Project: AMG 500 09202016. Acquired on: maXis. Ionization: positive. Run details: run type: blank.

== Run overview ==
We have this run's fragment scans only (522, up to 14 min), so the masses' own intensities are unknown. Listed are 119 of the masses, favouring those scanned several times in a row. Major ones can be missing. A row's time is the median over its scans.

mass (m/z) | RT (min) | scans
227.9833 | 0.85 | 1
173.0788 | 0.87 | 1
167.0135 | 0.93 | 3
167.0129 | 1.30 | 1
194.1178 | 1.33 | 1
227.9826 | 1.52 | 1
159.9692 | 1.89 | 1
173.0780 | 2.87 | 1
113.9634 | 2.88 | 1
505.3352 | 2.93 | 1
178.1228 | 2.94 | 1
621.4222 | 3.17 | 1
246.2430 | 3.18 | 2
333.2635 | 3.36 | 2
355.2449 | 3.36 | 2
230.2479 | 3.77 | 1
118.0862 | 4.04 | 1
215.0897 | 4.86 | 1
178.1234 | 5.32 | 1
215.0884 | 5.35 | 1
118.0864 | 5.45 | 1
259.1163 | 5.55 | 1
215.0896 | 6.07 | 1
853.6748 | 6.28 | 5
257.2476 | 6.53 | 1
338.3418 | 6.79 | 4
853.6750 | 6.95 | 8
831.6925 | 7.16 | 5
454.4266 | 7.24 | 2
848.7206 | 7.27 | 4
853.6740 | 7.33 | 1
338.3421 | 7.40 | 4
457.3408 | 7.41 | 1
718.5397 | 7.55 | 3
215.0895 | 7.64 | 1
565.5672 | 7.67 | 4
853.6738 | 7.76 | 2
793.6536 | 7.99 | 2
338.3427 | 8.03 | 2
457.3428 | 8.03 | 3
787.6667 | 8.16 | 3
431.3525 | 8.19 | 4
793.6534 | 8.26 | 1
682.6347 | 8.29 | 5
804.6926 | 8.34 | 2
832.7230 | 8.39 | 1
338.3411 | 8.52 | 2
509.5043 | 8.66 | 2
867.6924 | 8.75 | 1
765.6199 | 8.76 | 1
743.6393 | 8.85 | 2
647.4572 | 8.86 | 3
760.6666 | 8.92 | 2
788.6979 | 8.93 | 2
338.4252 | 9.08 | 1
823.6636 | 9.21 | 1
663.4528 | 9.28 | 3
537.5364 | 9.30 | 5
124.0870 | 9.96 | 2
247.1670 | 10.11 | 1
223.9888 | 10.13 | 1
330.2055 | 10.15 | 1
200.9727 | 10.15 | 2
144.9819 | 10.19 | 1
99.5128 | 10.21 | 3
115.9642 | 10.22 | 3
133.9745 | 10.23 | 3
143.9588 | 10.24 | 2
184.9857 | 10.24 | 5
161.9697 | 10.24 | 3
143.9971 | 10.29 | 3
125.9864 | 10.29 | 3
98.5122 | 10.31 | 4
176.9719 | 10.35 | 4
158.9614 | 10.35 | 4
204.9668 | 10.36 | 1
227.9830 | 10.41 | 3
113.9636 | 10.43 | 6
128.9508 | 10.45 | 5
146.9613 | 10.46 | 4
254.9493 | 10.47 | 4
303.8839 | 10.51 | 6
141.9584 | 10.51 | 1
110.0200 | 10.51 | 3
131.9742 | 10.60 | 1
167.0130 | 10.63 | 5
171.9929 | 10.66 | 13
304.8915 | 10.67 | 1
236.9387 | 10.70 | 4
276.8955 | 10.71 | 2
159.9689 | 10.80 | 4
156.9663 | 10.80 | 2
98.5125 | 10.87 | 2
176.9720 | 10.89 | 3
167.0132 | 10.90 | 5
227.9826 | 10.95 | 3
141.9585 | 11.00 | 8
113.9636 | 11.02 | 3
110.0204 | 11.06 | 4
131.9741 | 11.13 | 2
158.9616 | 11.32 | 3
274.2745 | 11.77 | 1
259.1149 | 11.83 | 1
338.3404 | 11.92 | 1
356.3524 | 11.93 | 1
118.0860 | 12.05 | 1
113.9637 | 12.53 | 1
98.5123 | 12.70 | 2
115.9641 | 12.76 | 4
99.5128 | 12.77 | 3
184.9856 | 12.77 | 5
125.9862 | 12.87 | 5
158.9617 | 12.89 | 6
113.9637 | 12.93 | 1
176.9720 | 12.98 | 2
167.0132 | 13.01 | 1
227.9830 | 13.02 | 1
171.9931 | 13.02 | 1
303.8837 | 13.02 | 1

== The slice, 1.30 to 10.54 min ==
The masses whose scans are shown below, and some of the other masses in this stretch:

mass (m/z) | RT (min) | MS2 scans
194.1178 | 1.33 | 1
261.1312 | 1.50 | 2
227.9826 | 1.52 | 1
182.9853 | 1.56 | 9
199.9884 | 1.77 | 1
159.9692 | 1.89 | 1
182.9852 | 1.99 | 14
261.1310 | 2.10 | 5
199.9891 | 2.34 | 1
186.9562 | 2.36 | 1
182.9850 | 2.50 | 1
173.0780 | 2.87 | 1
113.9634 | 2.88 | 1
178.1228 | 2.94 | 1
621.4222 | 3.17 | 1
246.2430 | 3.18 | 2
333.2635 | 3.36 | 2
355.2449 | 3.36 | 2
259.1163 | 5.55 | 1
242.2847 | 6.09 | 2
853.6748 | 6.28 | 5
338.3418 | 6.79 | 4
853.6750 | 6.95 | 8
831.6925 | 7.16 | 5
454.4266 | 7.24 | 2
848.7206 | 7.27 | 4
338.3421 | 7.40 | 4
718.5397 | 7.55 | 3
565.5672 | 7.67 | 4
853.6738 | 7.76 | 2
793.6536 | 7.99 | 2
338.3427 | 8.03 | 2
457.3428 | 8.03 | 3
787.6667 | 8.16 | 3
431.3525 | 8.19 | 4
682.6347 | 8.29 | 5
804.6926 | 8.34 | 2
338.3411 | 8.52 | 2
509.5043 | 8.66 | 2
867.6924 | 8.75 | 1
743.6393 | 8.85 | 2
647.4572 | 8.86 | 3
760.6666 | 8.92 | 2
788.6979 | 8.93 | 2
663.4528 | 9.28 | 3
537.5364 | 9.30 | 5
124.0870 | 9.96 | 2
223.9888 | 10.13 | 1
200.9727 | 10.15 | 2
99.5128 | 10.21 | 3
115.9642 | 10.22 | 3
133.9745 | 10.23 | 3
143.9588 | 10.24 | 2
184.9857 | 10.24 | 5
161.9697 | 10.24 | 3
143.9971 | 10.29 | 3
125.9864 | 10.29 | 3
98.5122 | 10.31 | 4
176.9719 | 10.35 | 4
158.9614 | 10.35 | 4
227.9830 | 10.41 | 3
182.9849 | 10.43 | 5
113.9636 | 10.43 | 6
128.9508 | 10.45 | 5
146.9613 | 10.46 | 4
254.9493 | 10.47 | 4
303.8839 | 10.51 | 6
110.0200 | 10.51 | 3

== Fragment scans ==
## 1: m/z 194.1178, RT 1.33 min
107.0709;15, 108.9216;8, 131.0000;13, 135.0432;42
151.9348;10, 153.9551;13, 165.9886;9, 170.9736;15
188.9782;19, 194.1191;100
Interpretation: Losses from the precursor: C3H9N to 135.0432.

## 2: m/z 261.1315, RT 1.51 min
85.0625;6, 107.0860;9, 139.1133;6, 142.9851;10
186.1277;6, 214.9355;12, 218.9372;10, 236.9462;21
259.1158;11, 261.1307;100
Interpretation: The ion is C10H22NaO6+. Another ion of the same compound would help confirm this.

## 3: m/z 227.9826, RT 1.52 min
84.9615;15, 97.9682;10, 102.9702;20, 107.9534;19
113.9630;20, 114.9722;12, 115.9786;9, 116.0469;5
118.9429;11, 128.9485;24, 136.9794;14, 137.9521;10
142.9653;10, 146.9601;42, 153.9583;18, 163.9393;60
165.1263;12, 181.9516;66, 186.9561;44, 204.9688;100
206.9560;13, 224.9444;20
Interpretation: Reads as inorganic or metal-containing ion.

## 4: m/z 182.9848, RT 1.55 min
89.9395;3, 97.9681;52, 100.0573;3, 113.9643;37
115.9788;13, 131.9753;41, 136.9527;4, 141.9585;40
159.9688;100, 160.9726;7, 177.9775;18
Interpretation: Reads as inorganic or metal-containing ion.

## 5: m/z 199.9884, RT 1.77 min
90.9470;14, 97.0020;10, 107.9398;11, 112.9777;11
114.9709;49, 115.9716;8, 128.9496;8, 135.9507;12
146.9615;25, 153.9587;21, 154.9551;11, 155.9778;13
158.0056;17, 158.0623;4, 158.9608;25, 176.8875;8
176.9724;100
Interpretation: Reads as inorganic or metal-containing ion.

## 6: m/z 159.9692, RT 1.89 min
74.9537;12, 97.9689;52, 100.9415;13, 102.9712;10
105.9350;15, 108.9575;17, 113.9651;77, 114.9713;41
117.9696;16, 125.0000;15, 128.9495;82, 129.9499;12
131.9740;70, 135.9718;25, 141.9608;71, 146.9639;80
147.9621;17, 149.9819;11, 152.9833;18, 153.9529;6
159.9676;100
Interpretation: Reads as inorganic or metal-containing ion.

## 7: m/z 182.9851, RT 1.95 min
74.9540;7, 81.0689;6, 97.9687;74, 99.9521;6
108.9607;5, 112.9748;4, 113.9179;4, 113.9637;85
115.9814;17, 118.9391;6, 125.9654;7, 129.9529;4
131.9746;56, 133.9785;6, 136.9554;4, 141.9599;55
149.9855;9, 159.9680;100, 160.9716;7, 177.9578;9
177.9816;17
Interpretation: Reads as inorganic or metal-containing ion.

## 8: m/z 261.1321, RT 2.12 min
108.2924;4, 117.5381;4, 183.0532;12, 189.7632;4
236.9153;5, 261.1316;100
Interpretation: Ion formula probably C10H22NaO6+. Another ion of the same compound would help confirm this.

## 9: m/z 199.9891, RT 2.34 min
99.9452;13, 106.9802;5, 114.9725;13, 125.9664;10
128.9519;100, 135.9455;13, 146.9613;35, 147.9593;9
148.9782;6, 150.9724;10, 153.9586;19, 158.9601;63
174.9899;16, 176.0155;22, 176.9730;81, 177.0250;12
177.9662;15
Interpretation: Reads as inorganic or metal-containing ion.

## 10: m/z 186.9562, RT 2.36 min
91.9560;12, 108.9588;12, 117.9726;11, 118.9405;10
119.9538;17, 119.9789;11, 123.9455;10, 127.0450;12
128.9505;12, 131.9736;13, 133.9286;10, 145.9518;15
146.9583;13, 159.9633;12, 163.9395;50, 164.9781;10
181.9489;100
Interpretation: Reads as inorganic or metal-containing ion. This scan alone may not settle the call.

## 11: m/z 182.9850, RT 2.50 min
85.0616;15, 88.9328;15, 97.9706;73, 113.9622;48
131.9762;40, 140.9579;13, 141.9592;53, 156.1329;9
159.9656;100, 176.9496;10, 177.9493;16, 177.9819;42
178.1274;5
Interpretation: Reads as inorganic or metal-containing ion.

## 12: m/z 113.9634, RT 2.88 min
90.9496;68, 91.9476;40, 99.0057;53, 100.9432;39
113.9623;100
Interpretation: Reads as inorganic or metal-containing ion. This scan alone may not settle the call.

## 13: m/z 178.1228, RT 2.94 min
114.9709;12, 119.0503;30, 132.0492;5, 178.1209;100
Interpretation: The ion is C11H16NO+. This scan alone may not settle the call.

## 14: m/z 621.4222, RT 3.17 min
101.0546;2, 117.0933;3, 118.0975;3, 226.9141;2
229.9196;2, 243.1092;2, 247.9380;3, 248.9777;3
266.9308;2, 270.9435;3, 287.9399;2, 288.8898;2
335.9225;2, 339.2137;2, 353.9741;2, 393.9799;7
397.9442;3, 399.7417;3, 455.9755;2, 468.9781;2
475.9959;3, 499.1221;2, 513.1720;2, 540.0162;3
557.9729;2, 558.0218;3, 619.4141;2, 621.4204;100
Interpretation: Ion formula probably C30H62NaO11+. Another ion of the same compound would help confirm this.

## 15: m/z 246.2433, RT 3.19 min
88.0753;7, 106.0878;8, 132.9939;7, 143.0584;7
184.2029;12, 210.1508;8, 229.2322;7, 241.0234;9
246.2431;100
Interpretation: Ion formula probably C14H32NO2+.

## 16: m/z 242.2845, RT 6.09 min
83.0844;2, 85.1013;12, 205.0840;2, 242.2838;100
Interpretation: The ion is C16H36N+. Class: Organonitrogen compounds.
Peak formulas, by exact mass: m/z 83.0844 C6H11+ | m/z 85.1013 C6H13+ loss of C10H23N | m/z 242.2838 C16H36N+ (precursor)

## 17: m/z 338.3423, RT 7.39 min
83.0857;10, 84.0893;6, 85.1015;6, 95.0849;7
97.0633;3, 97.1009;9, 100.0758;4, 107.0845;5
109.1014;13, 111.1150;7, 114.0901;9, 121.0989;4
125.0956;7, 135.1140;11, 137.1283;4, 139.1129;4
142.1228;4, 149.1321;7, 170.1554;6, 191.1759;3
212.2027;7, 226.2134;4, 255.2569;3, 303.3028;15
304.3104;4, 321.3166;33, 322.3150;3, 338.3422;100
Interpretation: C22H44NO+; most likely C22H43NO as [M+H]+. No structure assigned. Class: Fatty Acyls.
Peak formulas, by exact mass: m/z 83.0857 C6H11+ | m/z 85.1015 C6H13+ | m/z 95.0849 C7H11+ | m/z 97.1009 C7H13+ | m/z 100.0758 C5H10NO+ | m/z 107.0845 C8H11+ | m/z 109.1014 C8H13+ | m/z 114.0901 C6H12NO+ | m/z 125.0956 C8H13O+ | m/z 142.1228 C8H16NO+ loss of C14H28 | m/z 149.1321 C11H17+ | m/z 303.3028 C22H39+ loss of H2O + NH3 | m/z 321.3166 C22H41O+ loss of NH3 | m/z 338.3422 C22H44NO+ (precursor)

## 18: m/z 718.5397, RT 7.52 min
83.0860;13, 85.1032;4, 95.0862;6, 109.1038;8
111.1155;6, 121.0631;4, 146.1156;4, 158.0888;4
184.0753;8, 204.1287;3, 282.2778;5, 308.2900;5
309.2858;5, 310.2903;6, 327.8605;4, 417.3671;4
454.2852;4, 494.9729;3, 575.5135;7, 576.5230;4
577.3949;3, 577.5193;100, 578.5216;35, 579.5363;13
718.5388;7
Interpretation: The ion is C39H77NO8P+. Class: Glycerophospholipids.
Peak formulas, by exact mass: m/z 83.0860 C6H11+ | m/z 95.0862 C7H11+ | m/z 184.0753 C12H10NO+ | m/z 282.2778 C18H36NO+ | m/z 575.5135 C34H72O4P+ loss of C5H5NO4 | m/z 577.5193 C37H69O4+ loss of C2H8NO4P | m/z 579.5363 C37H71O4+ loss of C2H6NO4P | m/z 718.5388 C39H77NO8P+ (precursor)

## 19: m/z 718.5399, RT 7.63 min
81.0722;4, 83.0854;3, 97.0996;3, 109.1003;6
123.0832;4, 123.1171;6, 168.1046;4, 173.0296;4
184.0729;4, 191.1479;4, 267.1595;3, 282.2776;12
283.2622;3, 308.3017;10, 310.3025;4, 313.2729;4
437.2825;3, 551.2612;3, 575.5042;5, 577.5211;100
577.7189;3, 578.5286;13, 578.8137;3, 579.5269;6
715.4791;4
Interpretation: Level 3: PE 34:1 | C39H76NO8P | [M+H]+.
Peak formulas, by exact mass: m/z 109.1003 C8H13+ | m/z 123.1171 C9H15+ | m/z 282.2776 C18H36NO+ | m/z 313.2729 C19H37O3+ | m/z 575.5042 C37H67O4+ | m/z 577.5211 C37H69O4+ loss of C2H8NO4P | m/z 578.5286 C33H73NO4P+ loss of C6H4O4

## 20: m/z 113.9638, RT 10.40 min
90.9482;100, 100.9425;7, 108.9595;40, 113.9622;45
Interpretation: Reads as iron adduct ion (FeC2H4NO+).

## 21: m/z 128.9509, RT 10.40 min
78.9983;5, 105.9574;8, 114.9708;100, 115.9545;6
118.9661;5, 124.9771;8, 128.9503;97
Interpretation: Ion formula probably C2H3Cl2O2+. This scan alone may not settle the call. Some main peaks are unassigned, so the spectrum may be mixed.

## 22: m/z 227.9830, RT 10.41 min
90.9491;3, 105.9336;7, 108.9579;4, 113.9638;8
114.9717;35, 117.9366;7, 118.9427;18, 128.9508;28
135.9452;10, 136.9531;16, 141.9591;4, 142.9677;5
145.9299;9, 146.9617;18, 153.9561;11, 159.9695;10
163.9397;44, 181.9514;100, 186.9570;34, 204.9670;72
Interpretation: Reads as inorganic or metal-containing ion.

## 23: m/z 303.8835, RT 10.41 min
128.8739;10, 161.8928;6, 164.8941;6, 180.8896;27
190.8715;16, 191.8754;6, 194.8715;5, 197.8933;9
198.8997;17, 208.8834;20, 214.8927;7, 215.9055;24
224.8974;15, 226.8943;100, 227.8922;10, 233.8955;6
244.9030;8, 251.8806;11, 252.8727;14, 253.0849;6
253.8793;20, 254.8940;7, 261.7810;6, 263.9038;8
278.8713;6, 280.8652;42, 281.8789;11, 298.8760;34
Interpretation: Reads as inorganic or metal-containing ion.

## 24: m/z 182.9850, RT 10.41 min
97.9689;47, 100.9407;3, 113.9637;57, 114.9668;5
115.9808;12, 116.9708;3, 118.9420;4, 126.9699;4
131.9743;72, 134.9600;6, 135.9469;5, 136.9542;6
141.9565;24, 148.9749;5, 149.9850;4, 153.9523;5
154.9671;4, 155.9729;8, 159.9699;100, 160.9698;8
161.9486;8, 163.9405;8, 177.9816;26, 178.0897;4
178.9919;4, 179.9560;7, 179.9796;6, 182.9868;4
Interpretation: Reads as inorganic or metal-containing ion.

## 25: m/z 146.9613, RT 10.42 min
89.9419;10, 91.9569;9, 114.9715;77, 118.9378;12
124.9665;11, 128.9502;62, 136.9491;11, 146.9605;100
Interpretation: Reads as inorganic or metal-containing ion.

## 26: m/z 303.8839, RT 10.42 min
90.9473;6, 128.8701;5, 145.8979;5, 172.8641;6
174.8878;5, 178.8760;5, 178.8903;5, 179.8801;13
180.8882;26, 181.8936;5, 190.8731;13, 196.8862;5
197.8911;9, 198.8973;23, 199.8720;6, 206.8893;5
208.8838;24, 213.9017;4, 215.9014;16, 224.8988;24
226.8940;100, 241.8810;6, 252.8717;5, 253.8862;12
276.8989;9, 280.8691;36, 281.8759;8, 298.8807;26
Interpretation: Reads as inorganic or metal-containing ion.

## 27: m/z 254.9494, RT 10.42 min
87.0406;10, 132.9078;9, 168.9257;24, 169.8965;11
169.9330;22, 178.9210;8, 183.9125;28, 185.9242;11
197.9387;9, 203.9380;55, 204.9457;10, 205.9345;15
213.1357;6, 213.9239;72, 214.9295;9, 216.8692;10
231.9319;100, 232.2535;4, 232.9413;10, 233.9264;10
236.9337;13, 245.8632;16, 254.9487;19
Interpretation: Reads as inorganic or metal-containing ion.

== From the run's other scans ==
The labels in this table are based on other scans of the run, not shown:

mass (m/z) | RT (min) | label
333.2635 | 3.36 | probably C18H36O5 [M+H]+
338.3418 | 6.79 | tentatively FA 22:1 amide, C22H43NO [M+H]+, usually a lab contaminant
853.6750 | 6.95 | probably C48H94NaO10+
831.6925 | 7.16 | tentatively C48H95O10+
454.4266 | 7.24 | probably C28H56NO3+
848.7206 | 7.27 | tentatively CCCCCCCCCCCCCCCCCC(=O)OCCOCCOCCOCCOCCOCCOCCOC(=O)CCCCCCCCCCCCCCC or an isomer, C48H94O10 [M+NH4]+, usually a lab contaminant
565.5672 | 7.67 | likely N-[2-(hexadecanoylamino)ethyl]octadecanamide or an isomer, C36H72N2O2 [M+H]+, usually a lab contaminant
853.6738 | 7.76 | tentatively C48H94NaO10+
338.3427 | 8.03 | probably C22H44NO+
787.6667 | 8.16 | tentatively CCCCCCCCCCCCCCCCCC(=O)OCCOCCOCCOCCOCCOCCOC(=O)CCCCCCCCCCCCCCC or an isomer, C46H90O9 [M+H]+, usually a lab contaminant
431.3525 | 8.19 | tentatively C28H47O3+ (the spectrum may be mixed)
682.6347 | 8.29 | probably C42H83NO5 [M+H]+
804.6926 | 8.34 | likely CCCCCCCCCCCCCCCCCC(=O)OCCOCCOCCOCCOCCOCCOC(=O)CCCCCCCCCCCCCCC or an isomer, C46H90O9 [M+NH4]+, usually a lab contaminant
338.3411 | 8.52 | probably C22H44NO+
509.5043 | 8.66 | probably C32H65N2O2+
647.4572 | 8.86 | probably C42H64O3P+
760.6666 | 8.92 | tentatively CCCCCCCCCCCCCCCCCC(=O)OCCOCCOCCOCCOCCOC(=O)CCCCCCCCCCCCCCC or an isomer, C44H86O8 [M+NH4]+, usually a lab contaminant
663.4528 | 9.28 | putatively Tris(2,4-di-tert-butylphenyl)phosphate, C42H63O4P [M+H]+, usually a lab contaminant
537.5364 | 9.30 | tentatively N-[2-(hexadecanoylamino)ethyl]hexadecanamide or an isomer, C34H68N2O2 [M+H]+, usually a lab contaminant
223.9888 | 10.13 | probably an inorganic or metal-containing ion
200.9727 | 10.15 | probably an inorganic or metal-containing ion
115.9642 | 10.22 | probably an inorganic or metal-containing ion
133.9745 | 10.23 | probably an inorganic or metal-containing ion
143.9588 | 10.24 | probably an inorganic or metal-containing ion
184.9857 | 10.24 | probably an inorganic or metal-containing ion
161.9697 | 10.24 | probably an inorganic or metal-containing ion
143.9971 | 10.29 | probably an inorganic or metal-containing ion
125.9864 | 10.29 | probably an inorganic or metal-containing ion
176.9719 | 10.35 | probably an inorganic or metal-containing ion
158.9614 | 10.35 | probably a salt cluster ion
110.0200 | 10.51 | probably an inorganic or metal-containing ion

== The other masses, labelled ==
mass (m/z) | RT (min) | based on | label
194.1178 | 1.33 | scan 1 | not assigned
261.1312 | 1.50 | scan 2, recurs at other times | probably C10H22NaO6+ (perhaps background, or a peak's tail)
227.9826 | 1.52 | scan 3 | probably an inorganic or metal-containing ion
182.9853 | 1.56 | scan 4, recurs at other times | probably an inorganic or metal-containing ion (perhaps background, or a peak's tail)
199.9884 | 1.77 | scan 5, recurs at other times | probably an inorganic or metal-containing ion (perhaps background, or a peak's tail)
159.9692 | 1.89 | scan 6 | probably an inorganic or metal-containing ion
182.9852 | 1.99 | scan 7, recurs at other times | probably an inorganic or metal-containing ion (perhaps background, or a peak's tail)
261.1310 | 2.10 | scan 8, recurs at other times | tentatively C10H22NaO6+ (perhaps background, or a peak's tail)
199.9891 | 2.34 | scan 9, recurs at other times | probably an inorganic or metal-containing ion (perhaps background, or a peak's tail)
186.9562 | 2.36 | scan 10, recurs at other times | probably an inorganic or metal-containing ion (perhaps background, or a peak's tail)
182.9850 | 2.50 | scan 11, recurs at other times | probably an inorganic or metal-containing ion (perhaps background, or a peak's tail)
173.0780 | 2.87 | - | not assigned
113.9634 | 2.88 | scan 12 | probably an inorganic or metal-containing ion
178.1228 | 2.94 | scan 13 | probably C11H16NO+
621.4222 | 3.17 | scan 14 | tentatively C30H62NaO11+
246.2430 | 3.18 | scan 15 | tentatively C14H32NO2+
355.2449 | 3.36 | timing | probably [M+Na]+ of the molecule that gives 333.2635 (C18H36O5)
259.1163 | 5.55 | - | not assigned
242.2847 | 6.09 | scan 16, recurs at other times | C16H36N+ (perhaps background, or a peak's tail)
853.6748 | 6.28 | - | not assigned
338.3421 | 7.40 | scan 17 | probably C22H43NO [M+H]+
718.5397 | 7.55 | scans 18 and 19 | PE 34:1, C39H76NO8P [M+H]+
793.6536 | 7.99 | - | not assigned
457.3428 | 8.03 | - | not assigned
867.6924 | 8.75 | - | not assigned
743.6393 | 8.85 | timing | probably [M+H]+ of the molecule that gives 760.6666 (C44H86O8), usually a lab contaminant
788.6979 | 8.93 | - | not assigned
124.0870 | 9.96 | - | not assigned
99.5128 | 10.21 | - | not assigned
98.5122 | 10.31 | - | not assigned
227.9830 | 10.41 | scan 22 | probably an inorganic or metal-containing ion
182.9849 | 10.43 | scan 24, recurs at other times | probably an inorganic or metal-containing ion (perhaps background, or a peak's tail)
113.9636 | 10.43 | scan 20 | probably an iron adduct ion
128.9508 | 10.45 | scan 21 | tentatively C2H3Cl2O2+ (the spectrum may be mixed)
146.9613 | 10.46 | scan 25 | probably an inorganic or metal-containing ion
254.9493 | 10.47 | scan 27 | probably an inorganic or metal-containing ion
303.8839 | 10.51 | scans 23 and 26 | probably an inorganic or metal-containing ion

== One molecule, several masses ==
- At 3.36 min, 2 masses probably come from one molecule, C18H36O5: 333.2635 [M+H]+ and 355.2449 [M+Na]+.
- At 8.92 min, 2 masses probably come from one molecule, tentatively CCCCCCCCCCCCCCCCCC(=O)OCCOCCOCCOCCOCCOC(=O)CCCCCCCCCCCCCCC or an isomer (C44H86O8), usually a lab contaminant: 760.6666 [M+NH4]+ and 743.6393 [M+H]+.